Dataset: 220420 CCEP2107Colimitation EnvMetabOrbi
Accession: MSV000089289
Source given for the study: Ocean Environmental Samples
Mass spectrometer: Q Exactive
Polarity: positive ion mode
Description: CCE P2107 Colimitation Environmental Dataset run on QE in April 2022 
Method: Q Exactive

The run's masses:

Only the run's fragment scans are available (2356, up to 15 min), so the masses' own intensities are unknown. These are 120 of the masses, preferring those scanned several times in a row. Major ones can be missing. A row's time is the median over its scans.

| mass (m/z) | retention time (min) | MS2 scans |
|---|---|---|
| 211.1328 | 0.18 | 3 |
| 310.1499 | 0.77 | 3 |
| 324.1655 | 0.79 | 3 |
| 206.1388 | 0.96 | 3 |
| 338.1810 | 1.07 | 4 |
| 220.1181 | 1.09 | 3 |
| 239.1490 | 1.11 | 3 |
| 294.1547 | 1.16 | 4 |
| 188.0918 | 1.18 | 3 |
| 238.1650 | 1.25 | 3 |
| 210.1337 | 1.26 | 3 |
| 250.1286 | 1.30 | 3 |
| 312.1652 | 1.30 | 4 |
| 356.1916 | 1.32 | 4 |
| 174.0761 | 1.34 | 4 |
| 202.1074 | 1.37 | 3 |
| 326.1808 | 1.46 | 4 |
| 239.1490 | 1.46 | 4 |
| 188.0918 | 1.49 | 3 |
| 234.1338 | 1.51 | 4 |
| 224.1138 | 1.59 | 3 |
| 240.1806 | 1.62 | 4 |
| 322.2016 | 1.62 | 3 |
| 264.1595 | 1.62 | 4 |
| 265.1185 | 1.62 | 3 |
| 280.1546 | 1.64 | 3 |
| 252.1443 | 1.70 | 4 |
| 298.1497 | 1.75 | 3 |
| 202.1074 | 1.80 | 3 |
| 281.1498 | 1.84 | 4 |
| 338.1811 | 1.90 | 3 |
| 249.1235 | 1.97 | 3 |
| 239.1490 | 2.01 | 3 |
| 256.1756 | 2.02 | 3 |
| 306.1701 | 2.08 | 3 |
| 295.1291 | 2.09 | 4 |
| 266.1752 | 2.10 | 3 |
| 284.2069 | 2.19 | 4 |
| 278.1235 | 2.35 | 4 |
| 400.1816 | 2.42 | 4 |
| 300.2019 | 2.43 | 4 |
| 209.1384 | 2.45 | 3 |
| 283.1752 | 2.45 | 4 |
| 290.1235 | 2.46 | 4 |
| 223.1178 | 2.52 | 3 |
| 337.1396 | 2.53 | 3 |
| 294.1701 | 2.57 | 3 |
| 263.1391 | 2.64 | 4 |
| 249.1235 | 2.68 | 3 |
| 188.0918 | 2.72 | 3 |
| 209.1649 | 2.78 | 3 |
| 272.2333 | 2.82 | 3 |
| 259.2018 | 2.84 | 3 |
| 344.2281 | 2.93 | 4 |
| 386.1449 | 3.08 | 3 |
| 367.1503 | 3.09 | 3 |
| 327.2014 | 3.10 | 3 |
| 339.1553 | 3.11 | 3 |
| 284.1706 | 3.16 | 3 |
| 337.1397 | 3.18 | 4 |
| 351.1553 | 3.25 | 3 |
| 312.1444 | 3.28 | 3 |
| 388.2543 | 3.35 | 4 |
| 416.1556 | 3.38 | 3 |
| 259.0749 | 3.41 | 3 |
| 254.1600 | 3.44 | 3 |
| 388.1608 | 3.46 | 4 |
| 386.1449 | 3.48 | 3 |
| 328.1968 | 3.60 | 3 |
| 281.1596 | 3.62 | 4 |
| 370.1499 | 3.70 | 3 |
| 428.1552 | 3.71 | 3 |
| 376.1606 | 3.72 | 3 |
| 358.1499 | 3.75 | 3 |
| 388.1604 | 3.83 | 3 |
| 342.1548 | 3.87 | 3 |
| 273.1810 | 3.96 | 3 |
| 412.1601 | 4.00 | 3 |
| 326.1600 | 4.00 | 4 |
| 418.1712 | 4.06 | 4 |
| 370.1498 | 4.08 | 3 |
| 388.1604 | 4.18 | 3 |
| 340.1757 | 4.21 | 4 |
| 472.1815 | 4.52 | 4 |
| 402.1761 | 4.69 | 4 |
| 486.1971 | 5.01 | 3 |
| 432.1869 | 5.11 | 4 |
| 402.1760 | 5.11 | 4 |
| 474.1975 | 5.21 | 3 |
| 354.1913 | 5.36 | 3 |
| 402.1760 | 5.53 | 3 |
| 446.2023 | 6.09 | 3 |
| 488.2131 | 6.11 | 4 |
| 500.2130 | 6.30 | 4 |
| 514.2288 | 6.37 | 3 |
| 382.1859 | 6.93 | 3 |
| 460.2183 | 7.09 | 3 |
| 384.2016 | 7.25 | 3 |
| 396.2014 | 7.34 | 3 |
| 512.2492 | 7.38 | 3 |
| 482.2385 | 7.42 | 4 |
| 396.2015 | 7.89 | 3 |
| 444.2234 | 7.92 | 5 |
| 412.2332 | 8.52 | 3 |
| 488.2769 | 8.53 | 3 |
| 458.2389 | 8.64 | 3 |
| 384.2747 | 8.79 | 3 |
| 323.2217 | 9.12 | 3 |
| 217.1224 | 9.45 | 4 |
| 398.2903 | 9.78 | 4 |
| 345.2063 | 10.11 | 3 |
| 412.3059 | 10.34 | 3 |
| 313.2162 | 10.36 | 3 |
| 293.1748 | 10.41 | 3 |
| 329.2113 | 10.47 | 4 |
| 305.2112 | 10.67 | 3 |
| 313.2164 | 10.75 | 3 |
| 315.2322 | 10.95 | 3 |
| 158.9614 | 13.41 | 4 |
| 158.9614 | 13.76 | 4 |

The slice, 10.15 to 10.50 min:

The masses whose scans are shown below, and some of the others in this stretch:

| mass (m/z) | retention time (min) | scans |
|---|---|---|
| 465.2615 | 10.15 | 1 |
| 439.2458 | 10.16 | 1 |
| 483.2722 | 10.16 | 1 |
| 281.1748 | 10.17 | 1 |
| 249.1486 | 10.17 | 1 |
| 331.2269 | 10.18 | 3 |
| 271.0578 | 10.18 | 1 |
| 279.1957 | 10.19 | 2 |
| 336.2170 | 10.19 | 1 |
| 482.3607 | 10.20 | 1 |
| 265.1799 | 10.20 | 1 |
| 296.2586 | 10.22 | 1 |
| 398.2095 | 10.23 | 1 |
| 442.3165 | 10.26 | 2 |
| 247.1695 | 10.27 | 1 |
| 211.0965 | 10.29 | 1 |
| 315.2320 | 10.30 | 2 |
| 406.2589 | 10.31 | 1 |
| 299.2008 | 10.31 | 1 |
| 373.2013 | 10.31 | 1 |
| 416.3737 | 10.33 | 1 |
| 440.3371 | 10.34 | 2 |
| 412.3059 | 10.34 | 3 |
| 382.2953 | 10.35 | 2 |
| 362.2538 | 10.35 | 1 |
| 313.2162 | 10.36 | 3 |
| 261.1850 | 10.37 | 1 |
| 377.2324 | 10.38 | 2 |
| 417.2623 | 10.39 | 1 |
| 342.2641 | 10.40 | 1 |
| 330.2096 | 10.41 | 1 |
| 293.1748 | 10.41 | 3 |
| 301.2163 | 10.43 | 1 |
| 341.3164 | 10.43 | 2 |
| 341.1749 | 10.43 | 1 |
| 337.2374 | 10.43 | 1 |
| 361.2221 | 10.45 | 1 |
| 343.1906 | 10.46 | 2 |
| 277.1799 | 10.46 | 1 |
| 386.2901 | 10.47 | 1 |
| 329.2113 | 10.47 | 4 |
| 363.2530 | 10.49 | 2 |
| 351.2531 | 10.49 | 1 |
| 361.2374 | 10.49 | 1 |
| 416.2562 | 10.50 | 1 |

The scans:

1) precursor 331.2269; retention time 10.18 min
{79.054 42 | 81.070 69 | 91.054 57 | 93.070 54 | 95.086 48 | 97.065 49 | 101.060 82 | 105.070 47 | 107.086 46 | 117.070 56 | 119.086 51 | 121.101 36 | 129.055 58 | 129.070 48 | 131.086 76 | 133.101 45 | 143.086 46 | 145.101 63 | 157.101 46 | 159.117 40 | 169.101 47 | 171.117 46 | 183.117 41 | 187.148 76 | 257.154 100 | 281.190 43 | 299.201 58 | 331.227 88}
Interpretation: Composition C21H31O3+; not identified further. Estimated probability 1.00.
Peak formulas, by exact mass: 331.227 C21H31O3+ precursor | 299.201 C20H27O2+ (CH4O lost) | 281.190 C20H25O+ | 257.154 C17H21O2+ (C4H10O lost) | 187.148 C14H19+ | 183.117 C14H15+ | 171.117 C13H15+ | 169.101 C13H13+ | 159.117 C12H15+ | 157.101 C12H13+ | 145.101 C11H13+ | 143.086 C11H11+ | 133.101 C10H13+ | 131.086 C10H11+ | 129.070 C10H9+ | 129.055 C6H9O3+ | 121.101 C9H13+ | 119.086 C9H11+ | 117.070 C9H9+ | 107.086 C8H11+ | 105.070 C8H9+ | 101.060 C5H9O2+ | 97.065 C6H9O+ | 95.086 C7H11+ | 93.070 C7H9+ | 91.054 C7H7+ | 81.070 C6H9+ | 79.054 C6H7+

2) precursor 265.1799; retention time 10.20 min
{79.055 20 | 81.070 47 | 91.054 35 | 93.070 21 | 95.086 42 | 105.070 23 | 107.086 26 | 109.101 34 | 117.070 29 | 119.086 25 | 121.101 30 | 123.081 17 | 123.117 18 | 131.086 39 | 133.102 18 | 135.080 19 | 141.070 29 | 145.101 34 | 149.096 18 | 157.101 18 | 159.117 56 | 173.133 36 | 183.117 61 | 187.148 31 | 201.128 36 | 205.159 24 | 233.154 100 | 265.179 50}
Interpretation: Level 3: related to the [M+H]+ ion of 8-[3-oxo-2-[(E)-pent-2-enyl]cyclopenten-1-yl]octanoic acid, CCC=CCC1=C(CCCCCCCC(=O)O)CCC1=O, with -C2H4 (-28.0313 Da). Ion C16H25O3+, neutral C16H24O3. The link is tentative.
Peak formulas, by exact mass: 265.179 C16H25O3+ precursor | 233.154 C15H21O2+ (CH4O lost) | 201.128 C14H17O+ | 183.117 C14H15+ | 173.133 C13H17+ (C3H8O3 lost) | 159.117 C12H15+ | 149.096 C10H13O+ | 145.101 C11H13+ | 135.080 C9H11O+ | 133.102 C10H13+ | 131.086 C10H11+ | 123.081 C8H11O+ | 121.101 C9H13+ | 119.086 C9H11+ | 117.070 C9H9+ | 109.101 C8H13+ | 107.086 C8H11+ | 105.070 C8H9+ | 95.086 C7H11+ | 93.070 C7H9+ | 91.054 C7H7+ | 81.070 C6H9+ | 79.055 C6H7+

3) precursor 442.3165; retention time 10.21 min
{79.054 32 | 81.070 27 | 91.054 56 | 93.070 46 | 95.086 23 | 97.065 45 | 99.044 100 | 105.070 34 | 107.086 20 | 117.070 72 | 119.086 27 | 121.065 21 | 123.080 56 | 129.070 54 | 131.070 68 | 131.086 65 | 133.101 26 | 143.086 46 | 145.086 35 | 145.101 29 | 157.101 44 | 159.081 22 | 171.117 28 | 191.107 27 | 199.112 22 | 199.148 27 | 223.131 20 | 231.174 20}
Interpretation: Likely formula C24H40O6 ([M+NH4]+, ion C24H44NO6+). Estimated probability 0.89.
Peak formulas, by exact mass: 231.174 C16H23O+ | 199.148 C15H19+ | 199.112 C14H15O+ | 191.107 C12H15O2+ | 171.117 C13H15+ | 159.081 C11H11O+ | 157.101 C12H13+ | 145.101 C11H13+ | 145.086 C7H13O3+ | 143.086 C11H11+ | 133.101 C10H13+ | 131.086 C10H11+ | 131.070 C6H11O3+ | 129.070 C10H9+ | 123.080 C8H11O+ | 121.065 C8H9O+ | 119.086 C9H11+ | 117.070 C9H9+ | 107.086 C8H11+ | 105.070 C8H9+ | 99.044 C5H7O2+ | 97.065 C6H9O+ | 95.086 C7H11+ | 93.070 C7H9+ | 91.054 C7H7+ | 81.070 C6H9+ | 79.054 C6H7+

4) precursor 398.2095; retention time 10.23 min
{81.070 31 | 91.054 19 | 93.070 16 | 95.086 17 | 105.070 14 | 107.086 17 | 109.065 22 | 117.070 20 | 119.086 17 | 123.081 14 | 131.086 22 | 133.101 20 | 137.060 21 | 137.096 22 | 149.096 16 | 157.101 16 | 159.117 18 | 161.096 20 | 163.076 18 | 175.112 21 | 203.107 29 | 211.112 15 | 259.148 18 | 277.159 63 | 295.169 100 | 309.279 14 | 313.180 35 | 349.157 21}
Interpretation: Low-mass fragments fit 159.117 C12H15+, 157.101 C12H13+, 149.096 C10H13O+, 137.096 C9H13O+, 137.060 C8H9O2+, 133.101 C10H13+, 131.086 C10H11+, 123.081 C8H11O+, 119.086 C9H11+, 117.070 C9H9+, 109.065 C7H9O+, 107.086 C8H11+, 105.070 C8H9+, 95.086 C7H11+, 93.070 C7H9+, 91.054 C7H7+, 81.070 C6H9+. Tentative formulas, best first: C20H33NO5P+ 0.17. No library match.

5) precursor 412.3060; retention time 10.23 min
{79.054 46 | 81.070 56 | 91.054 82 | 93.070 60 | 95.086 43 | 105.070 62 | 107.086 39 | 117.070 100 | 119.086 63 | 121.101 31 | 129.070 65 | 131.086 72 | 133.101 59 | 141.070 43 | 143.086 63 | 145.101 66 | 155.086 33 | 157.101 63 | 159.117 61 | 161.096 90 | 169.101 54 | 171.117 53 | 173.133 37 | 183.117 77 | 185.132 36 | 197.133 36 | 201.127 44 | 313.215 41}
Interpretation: Composition C23H42NO5+; not identified further. Estimated probability 0.97.
Peak formulas, by exact mass: 313.215 C21H29O2+ | 201.127 C14H17O+ | 197.133 C15H17+ | 185.132 C14H17+ | 183.117 C14H15+ | 173.133 C13H17+ | 171.117 C13H15+ | 169.101 C13H13+ | 161.096 C11H13O+ | 159.117 C12H15+ | 157.101 C12H13+ | 155.086 C12H11+ | 145.101 C11H13+ | 143.086 C11H11+ | 141.070 C11H9+ | 133.101 C10H13+ | 131.086 C10H11+ | 129.070 C10H9+ | 121.101 C9H13+ | 119.086 C9H11+ | 117.070 C9H9+ | 107.086 C8H11+ | 105.070 C8H9+ | 95.086 C7H11+ | 93.070 C7H9+ | 91.054 C7H7+ | 81.070 C6H9+ | 79.054 C6H7+

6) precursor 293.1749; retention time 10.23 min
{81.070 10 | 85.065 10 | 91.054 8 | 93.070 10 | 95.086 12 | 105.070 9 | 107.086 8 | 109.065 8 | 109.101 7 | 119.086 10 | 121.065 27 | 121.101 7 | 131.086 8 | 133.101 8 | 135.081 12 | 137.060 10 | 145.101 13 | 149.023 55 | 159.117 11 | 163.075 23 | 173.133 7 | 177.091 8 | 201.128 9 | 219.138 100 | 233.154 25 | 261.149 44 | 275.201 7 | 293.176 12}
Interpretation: Composition C17H25O4+; not identified further. Estimated probability 1.00.
Peak formulas, by exact mass: 293.176 C17H25O4+ precursor | 261.149 C16H21O3+ (CH4O lost) | 233.154 C15H21O2+ (C2H4O2 lost) | 219.138 C14H19O2+ (C3H6O2 lost) | 201.128 C14H17O+ (C3H8O3 lost) | 177.091 C11H13O2+ | 173.133 C13H17+ | 163.075 C10H11O2+ | 159.117 C12H15+ | 149.023 C8H5O3+ | 145.101 C11H13+ | 137.060 C8H9O2+ | 135.081 C9H11O+ | 133.101 C10H13+ | 131.086 C10H11+ | 121.101 C9H13+ | 121.065 C8H9O+ | 119.086 C9H11+ | 109.101 C8H13+ | 109.065 C7H9O+ | 107.086 C8H11+ | 105.070 C8H9+ | 95.086 C7H11+ | 93.070 C7H9+ | 91.054 C7H7+ | 85.065 C5H9O+ | 81.070 C6H9+

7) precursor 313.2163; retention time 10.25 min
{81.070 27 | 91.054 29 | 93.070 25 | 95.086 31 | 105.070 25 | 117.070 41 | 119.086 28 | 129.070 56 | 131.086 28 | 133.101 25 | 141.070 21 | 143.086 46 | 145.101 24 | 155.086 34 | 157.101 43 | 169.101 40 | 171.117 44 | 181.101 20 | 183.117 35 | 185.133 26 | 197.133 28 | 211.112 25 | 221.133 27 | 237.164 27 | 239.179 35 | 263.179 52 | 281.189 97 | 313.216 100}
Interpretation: Composition C21H29O2+; not identified further. Estimated probability 1.00.
Peak formulas, by exact mass: 313.216 C21H29O2+ precursor | 281.189 C20H25O+ (CH4O lost) | 263.179 C20H23+ | 239.179 C18H23+ (C3H6O2 lost) | 237.164 C18H21+ (C3H8O2 lost) | 211.112 C15H15O+ | 197.133 C15H17+ | 185.133 C14H17+ | 183.117 C14H15+ | 181.101 C14H13+ | 171.117 C13H15+ | 169.101 C13H13+ | 157.101 C12H13+ | 155.086 C12H11+ | 145.101 C11H13+ | 143.086 C11H11+ | 141.070 C11H9+ | 133.101 C10H13+ | 131.086 C10H11+ | 129.070 C10H9+ | 119.086 C9H11+ | 117.070 C9H9+ | 105.070 C8H9+ | 95.086 C7H11+ | 93.070 C7H9+ | 91.054 C7H7+ | 81.070 C6H9+

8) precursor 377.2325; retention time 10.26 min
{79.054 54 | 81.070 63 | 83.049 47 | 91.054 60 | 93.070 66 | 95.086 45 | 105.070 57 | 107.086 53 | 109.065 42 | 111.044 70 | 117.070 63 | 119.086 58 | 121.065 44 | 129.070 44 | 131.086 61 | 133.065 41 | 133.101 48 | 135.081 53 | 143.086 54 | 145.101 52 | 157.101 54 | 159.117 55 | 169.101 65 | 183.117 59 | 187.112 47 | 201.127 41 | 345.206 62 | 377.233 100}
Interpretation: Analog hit: Canrenoic acid | CC12CCC(=O)C=C1C=CC1C2CCC2(C)C1CCC2(O)CCC(=O)O | [M+H]+ | delta +18.0106 | +H2O. Ion formula C22H33O5+. Most simply water added: a hydrated form, or a less dehydrated ion of the same compound, position undetermined. Treat the relationship as a lead only.
Peak formulas, by exact mass: 377.233 C22H33O5+ precursor | 201.127 C14H17O+ | 187.112 C13H15O+ | 183.117 C14H15+ | 169.101 C13H13+ | 159.117 C12H15+ | 157.101 C12H13+ | 145.101 C11H13+ | 143.086 C11H11+ | 135.081 C9H11O+ | 133.101 C10H13+ | 133.065 C9H9O+ | 131.086 C10H11+ | 129.070 C10H9+ | 121.065 C8H9O+ | 119.086 C9H11+ | 117.070 C9H9+ | 111.044 C6H7O2+ | 109.065 C7H9O+ | 107.086 C8H11+ | 105.070 C8H9+ | 95.086 C7H11+ | 93.070 C7H9+ | 91.054 C7H7+ | 83.049 C5H7O+ | 81.070 C6H9+ | 79.054 C6H7+

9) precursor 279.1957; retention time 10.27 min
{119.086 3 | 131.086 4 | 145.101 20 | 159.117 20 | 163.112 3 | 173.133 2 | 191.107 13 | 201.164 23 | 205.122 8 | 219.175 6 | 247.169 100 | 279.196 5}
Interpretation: Composition C17H27O3+; not identified further. Estimated probability 1.00.
Peak formulas, by exact mass: 279.196 C17H27O3+ precursor | 247.169 C16H23O2+ (CH4O lost) | 219.175 C15H23O+ (C2H4O2 lost) | 205.122 C13H17O2+ (C4H10O lost) | 201.164 C15H21+ (C2H6O3 lost) | 191.107 C12H15O2+ (C5H12O lost) | 159.117 C12H15+ | 145.101 C11H13+

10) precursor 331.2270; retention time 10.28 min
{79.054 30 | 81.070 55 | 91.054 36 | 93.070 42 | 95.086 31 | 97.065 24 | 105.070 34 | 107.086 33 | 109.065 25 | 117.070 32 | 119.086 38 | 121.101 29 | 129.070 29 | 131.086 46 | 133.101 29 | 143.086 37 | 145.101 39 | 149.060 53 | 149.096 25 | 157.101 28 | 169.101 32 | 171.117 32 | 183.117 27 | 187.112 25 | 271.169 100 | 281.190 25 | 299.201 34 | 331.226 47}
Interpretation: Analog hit: FA 20:4;O | [M+H-H2O]+ | delta +27.9949 | +CO. That gives C21H31O3+. The link is tentative.
Peak formulas, by exact mass: 331.226 C21H31O3+ precursor | 187.112 C13H15O+ | 183.117 C14H15+ | 171.117 C13H15+ | 169.101 C13H13+ | 157.101 C12H13+ | 149.096 C10H13O+ | 145.101 C11H13+ | 143.086 C11H11+ | 133.101 C10H13+ | 131.086 C10H11+ | 129.070 C10H9+ | 121.101 C9H13+ | 119.086 C9H11+ | 117.070 C9H9+ | 109.065 C7H9O+ | 107.086 C8H11+ | 105.070 C8H9+ | 97.065 C6H9O+ | 95.086 C7H11+ | 93.070 C7H9+ | 91.054 C7H7+ | 81.070 C6H9+ | 79.054 C6H7+

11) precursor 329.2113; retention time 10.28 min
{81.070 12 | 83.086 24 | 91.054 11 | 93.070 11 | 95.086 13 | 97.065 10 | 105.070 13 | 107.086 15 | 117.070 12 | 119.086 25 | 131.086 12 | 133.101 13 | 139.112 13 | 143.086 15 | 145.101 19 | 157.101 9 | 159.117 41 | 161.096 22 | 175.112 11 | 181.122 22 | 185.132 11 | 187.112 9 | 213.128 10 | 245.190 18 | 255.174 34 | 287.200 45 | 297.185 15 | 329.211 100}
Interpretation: Composition C21H29O3+; not identified further. Estimated probability 1.00.
Peak formulas, by exact mass: 329.211 C21H29O3+ precursor | 297.185 C20H25O2+ (CH4O lost) | 287.200 C19H27O2+ (C2H2O lost) | 255.174 C18H23O+ (C3H6O2 lost) | 245.190 C17H25O+ (C4H4O2 lost) | 213.128 C15H17O+ | 187.112 C13H15O+ | 185.132 C14H17+ | 181.122 C11H17O2+ | 175.112 C12H15O+ | 161.096 C11H13O+ | 159.117 C12H15+ | 157.101 C12H13+ | 145.101 C11H13+ | 143.086 C11H11+ | 139.112 C9H15O+ | 133.101 C10H13+ | 131.086 C10H11+ | 119.086 C9H11+ | 117.070 C9H9+ | 107.086 C8H11+ | 105.070 C8H9+ | 97.065 C6H9O+ | 95.086 C7H11+ | 93.070 C7H9+ | 91.054 C7H7+ | 83.086 C6H11+ | 81.070 C6H9+

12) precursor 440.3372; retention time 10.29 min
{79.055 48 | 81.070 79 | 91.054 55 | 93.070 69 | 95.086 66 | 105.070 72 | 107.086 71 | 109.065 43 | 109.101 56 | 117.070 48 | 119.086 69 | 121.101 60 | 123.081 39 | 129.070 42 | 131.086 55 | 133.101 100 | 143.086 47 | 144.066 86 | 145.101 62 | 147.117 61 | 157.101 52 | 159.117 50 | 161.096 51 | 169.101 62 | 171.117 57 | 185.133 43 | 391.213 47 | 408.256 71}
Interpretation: Composition C25H46NO5+; not identified further. Estimated probability 0.98.
Peak formulas, by exact mass: 185.133 C14H17+ | 171.117 C13H15+ | 169.101 C13H13+ | 161.096 C11H13O+ | 159.117 C12H15+ | 157.101 C12H13+ | 147.117 C11H15+ | 145.101 C11H13+ | 143.086 C11H11+ | 133.101 C10H13+ | 131.086 C10H11+ | 129.070 C10H9+ | 123.081 C8H11O+ | 121.101 C9H13+ | 119.086 C9H11+ | 117.070 C9H9+ | 109.101 C8H13+ | 109.065 C7H9O+ | 107.086 C8H11+ | 105.070 C8H9+ | 95.086 C7H11+ | 93.070 C7H9+ | 91.054 C7H7+ | 81.070 C6H9+ | 79.055 C6H7+

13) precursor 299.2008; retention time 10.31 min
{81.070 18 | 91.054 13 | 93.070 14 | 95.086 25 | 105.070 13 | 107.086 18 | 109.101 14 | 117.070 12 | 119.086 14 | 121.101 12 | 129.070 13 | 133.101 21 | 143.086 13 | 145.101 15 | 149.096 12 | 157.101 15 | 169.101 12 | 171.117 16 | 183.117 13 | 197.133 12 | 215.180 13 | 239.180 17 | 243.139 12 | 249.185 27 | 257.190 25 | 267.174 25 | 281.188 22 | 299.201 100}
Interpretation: Composition C20H27O2+; not identified further. Estimated probability 1.00.
Peak formulas, by exact mass: 299.201 C20H27O2+ precursor | 267.174 C19H23O+ (CH4O lost) | 257.190 C18H25O+ (C2H2O lost) | 249.185 C16H25O2+ (C4H2 lost) | 243.139 C16H19O2+ (C4H8 lost) | 239.180 C18H23+ (C2H4O2 lost) | 215.180 C16H23+ (C4H4O2 lost) | 197.133 C15H17+ | 183.117 C14H15+ | 171.117 C13H15+ | 169.101 C13H13+ | 157.101 C12H13+ | 149.096 C10H13O+ | 145.101 C11H13+ | 143.086 C11H11+ | 133.101 C10H13+ | 129.070 C10H9+ | 121.101 C9H13+ | 119.086 C9H11+ | 117.070 C9H9+ | 109.101 C8H13+ | 107.086 C8H11+ | 105.070 C8H9+ | 95.086 C7H11+ | 93.070 C7H9+ | 91.054 C7H7+ | 81.070 C6H9+

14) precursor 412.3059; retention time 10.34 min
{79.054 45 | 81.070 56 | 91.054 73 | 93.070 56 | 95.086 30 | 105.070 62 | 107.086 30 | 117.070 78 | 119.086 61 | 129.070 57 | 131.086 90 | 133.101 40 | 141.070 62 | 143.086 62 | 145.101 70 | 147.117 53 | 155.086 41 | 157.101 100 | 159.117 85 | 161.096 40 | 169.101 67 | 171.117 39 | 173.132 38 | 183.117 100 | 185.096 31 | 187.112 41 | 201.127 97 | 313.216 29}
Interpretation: Composition C23H42NO5+; not identified further. Estimated probability 0.91.
Peak formulas, by exact mass: 313.216 C21H29O2+ | 201.127 C14H17O+ | 187.112 C13H15O+ | 185.096 C13H13O+ | 183.117 C14H15+ | 173.132 C13H17+ | 171.117 C13H15+ | 169.101 C13H13+ | 161.096 C11H13O+ | 159.117 C12H15+ | 157.101 C12H13+ | 155.086 C12H11+ | 147.117 C11H15+ | 145.101 C11H13+ | 143.086 C11H11+ | 141.070 C11H9+ | 133.101 C10H13+ | 131.086 C10H11+ | 129.070 C10H9+ | 119.086 C9H11+ | 117.070 C9H9+ | 107.086 C8H11+ | 105.070 C8H9+ | 95.086 C7H11+ | 93.070 C7H9+ | 91.054 C7H7+ | 81.070 C6H9+ | 79.054 C6H7+

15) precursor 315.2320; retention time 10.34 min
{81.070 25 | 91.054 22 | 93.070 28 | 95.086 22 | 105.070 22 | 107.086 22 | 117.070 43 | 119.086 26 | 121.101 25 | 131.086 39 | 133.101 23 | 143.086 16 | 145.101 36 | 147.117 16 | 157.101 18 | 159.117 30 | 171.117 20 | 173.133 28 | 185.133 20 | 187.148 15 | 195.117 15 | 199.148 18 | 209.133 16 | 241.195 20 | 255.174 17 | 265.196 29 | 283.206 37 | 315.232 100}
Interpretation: Composition C21H31O2+; not identified further. Estimated probability 1.00.
Peak formulas, by exact mass: 315.232 C21H31O2+ precursor | 283.206 C20H27O+ (CH4O lost) | 265.196 C20H25+ | 255.174 C18H23O+ (C3H8O lost) | 241.195 C18H25+ (C3H6O2 lost) | 199.148 C15H19+ | 187.148 C14H19+ | 185.133 C14H17+ | 173.133 C13H17+ | 171.117 C13H15+ | 159.117 C12H15+ | 157.101 C12H13+ | 147.117 C11H15+ | 145.101 C11H13+ | 143.086 C11H11+ | 133.101 C10H13+ | 131.086 C10H11+ | 121.101 C9H13+ | 119.086 C9H11+ | 117.070 C9H9+ | 107.086 C8H11+ | 105.070 C8H9+ | 95.086 C7H11+ | 93.070 C7H9+ | 91.054 C7H7+ | 81.070 C6H9+

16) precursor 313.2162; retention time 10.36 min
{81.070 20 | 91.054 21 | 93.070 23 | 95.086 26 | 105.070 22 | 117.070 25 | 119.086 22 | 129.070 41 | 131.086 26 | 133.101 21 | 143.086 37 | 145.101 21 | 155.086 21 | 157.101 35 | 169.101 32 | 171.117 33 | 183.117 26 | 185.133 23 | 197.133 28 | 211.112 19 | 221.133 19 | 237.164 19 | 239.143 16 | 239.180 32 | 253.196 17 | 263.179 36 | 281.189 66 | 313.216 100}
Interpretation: Composition C21H29O2+; not identified further. Estimated probability 1.00.
Peak formulas, by exact mass: 313.216 C21H29O2+ precursor | 281.189 C20H25O+ (CH4O lost) | 263.179 C20H23+ | 253.196 C19H25+ (C2H4O2 lost) | 239.180 C18H23+ (C3H6O2 lost) | 239.143 C17H19O+ (C4H10O lost) | 237.164 C18H21+ (C3H8O2 lost) | 211.112 C15H15O+ | 197.133 C15H17+ | 185.133 C14H17+ | 183.117 C14H15+ | 171.117 C13H15+ | 169.101 C13H13+ | 157.101 C12H13+ | 155.086 C12H11+ | 145.101 C11H13+ | 143.086 C11H11+ | 133.101 C10H13+ | 131.086 C10H11+ | 129.070 C10H9+ | 119.086 C9H11+ | 117.070 C9H9+ | 105.070 C8H9+ | 95.086 C7H11+ | 93.070 C7H9+ | 91.054 C7H7+ | 81.070 C6H9+

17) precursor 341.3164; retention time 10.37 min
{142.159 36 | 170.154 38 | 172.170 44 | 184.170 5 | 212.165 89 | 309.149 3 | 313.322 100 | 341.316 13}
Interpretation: Likely formula C20H40N2O2 ([M+H]+, ion C20H41N2O2+). Estimated probability 0.99.
Peak formulas, by exact mass: 341.316 C20H41N2O2+ precursor | 313.322 C19H41N2O+ (CO lost) | 212.165 C12H22NO2+ | 184.170 C11H22NO+ | 172.170 C10H22NO+ | 170.154 C10H20NO+ | 142.159 C9H20N+

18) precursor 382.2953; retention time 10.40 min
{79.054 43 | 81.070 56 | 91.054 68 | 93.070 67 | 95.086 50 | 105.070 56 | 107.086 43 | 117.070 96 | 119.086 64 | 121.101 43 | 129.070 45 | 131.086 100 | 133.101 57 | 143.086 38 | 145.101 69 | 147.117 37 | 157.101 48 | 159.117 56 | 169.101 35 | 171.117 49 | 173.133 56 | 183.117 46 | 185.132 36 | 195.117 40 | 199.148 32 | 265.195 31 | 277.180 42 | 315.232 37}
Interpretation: Composition C22H40NO4+; not identified further. Estimated probability 0.98.
Peak formulas, by exact mass: 315.232 C21H31O2+ | 265.195 C20H25+ | 199.148 C15H19+ | 195.117 C15H15+ | 185.132 C14H17+ | 183.117 C14H15+ | 173.133 C13H17+ | 171.117 C13H15+ | 169.101 C13H13+ | 159.117 C12H15+ | 157.101 C12H13+ | 147.117 C11H15+ | 145.101 C11H13+ | 143.086 C11H11+ | 133.101 C10H13+ | 131.086 C10H11+ | 129.070 C10H9+ | 121.101 C9H13+ | 119.086 C9H11+ | 117.070 C9H9+ | 107.086 C8H11+ | 105.070 C8H9+ | 95.086 C7H11+ | 93.070 C7H9+ | 91.054 C7H7+ | 81.070 C6H9+ | 79.054 C6H7+

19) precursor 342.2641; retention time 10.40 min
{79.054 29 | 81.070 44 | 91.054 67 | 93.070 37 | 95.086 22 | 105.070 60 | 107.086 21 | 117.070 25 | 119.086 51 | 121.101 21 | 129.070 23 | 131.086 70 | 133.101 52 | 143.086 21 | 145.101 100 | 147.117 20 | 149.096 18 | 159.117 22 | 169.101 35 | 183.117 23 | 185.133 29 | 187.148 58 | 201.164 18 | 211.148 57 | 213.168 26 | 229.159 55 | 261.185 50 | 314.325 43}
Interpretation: Tentative composition C19H36NO4+. Estimated probability 0.56.
Peak formulas, by exact mass: 261.185 C17H25O2+ | 229.159 C16H21O+ | 211.148 C16H19+ | 187.148 C14H19+ | 185.133 C14H17+ | 183.117 C14H15+ | 169.101 C13H13+ | 159.117 C12H15+ | 149.096 C10H13O+ | 147.117 C11H15+ | 145.101 C11H13+ | 143.086 C11H11+ | 133.101 C10H13+ | 131.086 C10H11+ | 129.070 C10H9+ | 121.101 C9H13+ | 119.086 C9H11+ | 117.070 C9H9+ | 107.086 C8H11+ | 105.070 C8H9+ | 95.086 C7H11+ | 93.070 C7H9+ | 91.054 C7H7+ | 81.070 C6H9+ | 79.054 C6H7+

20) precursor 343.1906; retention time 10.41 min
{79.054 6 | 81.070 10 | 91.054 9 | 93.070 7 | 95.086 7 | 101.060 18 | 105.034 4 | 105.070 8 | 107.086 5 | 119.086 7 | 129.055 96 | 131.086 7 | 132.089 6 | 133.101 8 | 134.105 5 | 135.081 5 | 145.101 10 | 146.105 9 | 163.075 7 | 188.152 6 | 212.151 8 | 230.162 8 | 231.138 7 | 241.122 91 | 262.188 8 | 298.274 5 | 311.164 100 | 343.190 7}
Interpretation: Likely formula C21H26O4 ([M+H]+, ion C21H27O4+). Estimated probability 0.92.
Peak formulas, by exact mass: 343.190 C21H27O4+ precursor | 311.164 C20H23O3+ (CH4O lost) | 241.122 C16H17O2+ | 231.138 C15H19O2+ | 163.075 C10H11O2+ | 145.101 C11H13+ | 135.081 C9H11O+ | 133.101 C10H13+ | 131.086 C10H11+ | 129.055 C6H9O3+ | 119.086 C9H11+ | 107.086 C8H11+ | 105.070 C8H9+ | 105.034 C7H5O+ | 101.060 C5H9O2+ | 95.086 C7H11+ | 93.070 C7H9+ | 91.054 C7H7+ | 81.070 C6H9+ | 79.054 C6H7+

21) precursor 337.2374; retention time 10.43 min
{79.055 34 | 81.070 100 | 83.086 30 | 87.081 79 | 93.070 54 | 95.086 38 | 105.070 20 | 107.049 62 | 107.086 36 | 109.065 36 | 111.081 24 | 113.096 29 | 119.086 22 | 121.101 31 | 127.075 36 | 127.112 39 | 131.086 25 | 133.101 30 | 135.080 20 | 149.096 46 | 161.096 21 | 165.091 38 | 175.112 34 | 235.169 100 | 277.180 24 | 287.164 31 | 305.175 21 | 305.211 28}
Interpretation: Composition C20H33O4+; not identified further. Estimated probability 1.00.
Peak formulas, by exact mass: 305.211 C19H29O3+ (CH4O lost) | 277.180 C17H25O3+ (C3H8O lost) | 235.169 C15H23O2+ | 175.112 C12H15O+ | 165.091 C10H13O2+ | 161.096 C11H13O+ | 149.096 C10H13O+ | 135.080 C9H11O+ | 133.101 C10H13+ | 131.086 C10H11+ | 127.112 C8H15O+ | 127.075 C7H11O2+ | 121.101 C9H13+ | 119.086 C9H11+ | 113.096 C7H13O+ | 111.081 C7H11O+ | 109.065 C7H9O+ | 107.086 C8H11+ | 107.049 C7H7O+ | 105.070 C8H9+ | 95.086 C7H11+ | 93.070 C7H9+ | 87.081 C5H11O+ | 83.086 C6H11+ | 81.070 C6H9+ | 79.055 C6H7+

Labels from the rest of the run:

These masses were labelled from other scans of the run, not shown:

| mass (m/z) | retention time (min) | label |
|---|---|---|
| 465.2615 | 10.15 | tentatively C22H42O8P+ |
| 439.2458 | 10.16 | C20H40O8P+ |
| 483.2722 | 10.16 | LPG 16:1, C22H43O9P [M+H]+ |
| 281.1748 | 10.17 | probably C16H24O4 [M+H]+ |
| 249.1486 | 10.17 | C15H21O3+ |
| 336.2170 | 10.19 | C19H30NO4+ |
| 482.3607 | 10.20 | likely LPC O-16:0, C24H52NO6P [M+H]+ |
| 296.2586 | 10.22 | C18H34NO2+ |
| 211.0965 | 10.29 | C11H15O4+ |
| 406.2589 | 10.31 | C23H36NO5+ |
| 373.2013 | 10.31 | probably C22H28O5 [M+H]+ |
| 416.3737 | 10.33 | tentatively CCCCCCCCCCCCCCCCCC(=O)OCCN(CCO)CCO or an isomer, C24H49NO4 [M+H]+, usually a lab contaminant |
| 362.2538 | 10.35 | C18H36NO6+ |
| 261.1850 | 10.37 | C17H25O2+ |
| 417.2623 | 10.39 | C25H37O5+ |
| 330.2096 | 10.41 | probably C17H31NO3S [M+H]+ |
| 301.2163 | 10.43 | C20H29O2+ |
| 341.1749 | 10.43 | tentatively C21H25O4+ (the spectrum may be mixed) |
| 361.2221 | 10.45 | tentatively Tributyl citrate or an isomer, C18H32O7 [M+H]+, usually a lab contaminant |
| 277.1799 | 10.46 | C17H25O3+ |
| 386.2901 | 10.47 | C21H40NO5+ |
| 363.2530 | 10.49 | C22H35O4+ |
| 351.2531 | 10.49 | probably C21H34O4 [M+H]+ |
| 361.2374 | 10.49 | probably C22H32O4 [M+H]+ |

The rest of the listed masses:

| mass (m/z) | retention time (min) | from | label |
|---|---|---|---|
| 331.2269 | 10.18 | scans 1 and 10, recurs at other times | C21H31O3+ (perhaps background, or a peak's tail) |
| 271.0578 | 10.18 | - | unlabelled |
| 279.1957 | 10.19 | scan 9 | C17H27O3+ |
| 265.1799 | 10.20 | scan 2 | probably C16H24O3 [M+H]+ |
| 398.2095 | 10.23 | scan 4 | unlabelled |
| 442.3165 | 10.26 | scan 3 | probably C24H40O6 [M+NH4]+ |
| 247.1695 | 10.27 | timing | probably [M+H-H2O]+ of the molecule that gives 265.1799 (C16H24O3) |
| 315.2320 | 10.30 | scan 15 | C21H31O2+ |
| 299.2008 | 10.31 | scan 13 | C20H27O2+ |
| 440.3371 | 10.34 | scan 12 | C25H46NO5+ |
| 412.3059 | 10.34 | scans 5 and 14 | C23H42NO5+ |
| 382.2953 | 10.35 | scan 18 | C22H40NO4+ |
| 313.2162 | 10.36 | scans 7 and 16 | C21H29O2+ |
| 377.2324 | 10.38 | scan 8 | C22H33O5+ |
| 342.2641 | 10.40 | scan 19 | tentatively C19H36NO4+ |
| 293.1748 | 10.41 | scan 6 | C17H25O4+ |
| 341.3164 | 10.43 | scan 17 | probably C20H40N2O2 [M+H]+ |
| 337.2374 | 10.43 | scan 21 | C20H33O4+ |
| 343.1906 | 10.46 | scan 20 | probably C21H26O4 [M+H]+ |
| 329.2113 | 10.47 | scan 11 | C21H29O3+ |
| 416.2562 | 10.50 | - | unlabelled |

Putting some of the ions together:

- At 10.20 min, 2 masses probably come from one molecule, C16H24O3: 265.1799 [M+H]+ and 247.1695 [M+H-H2O]+.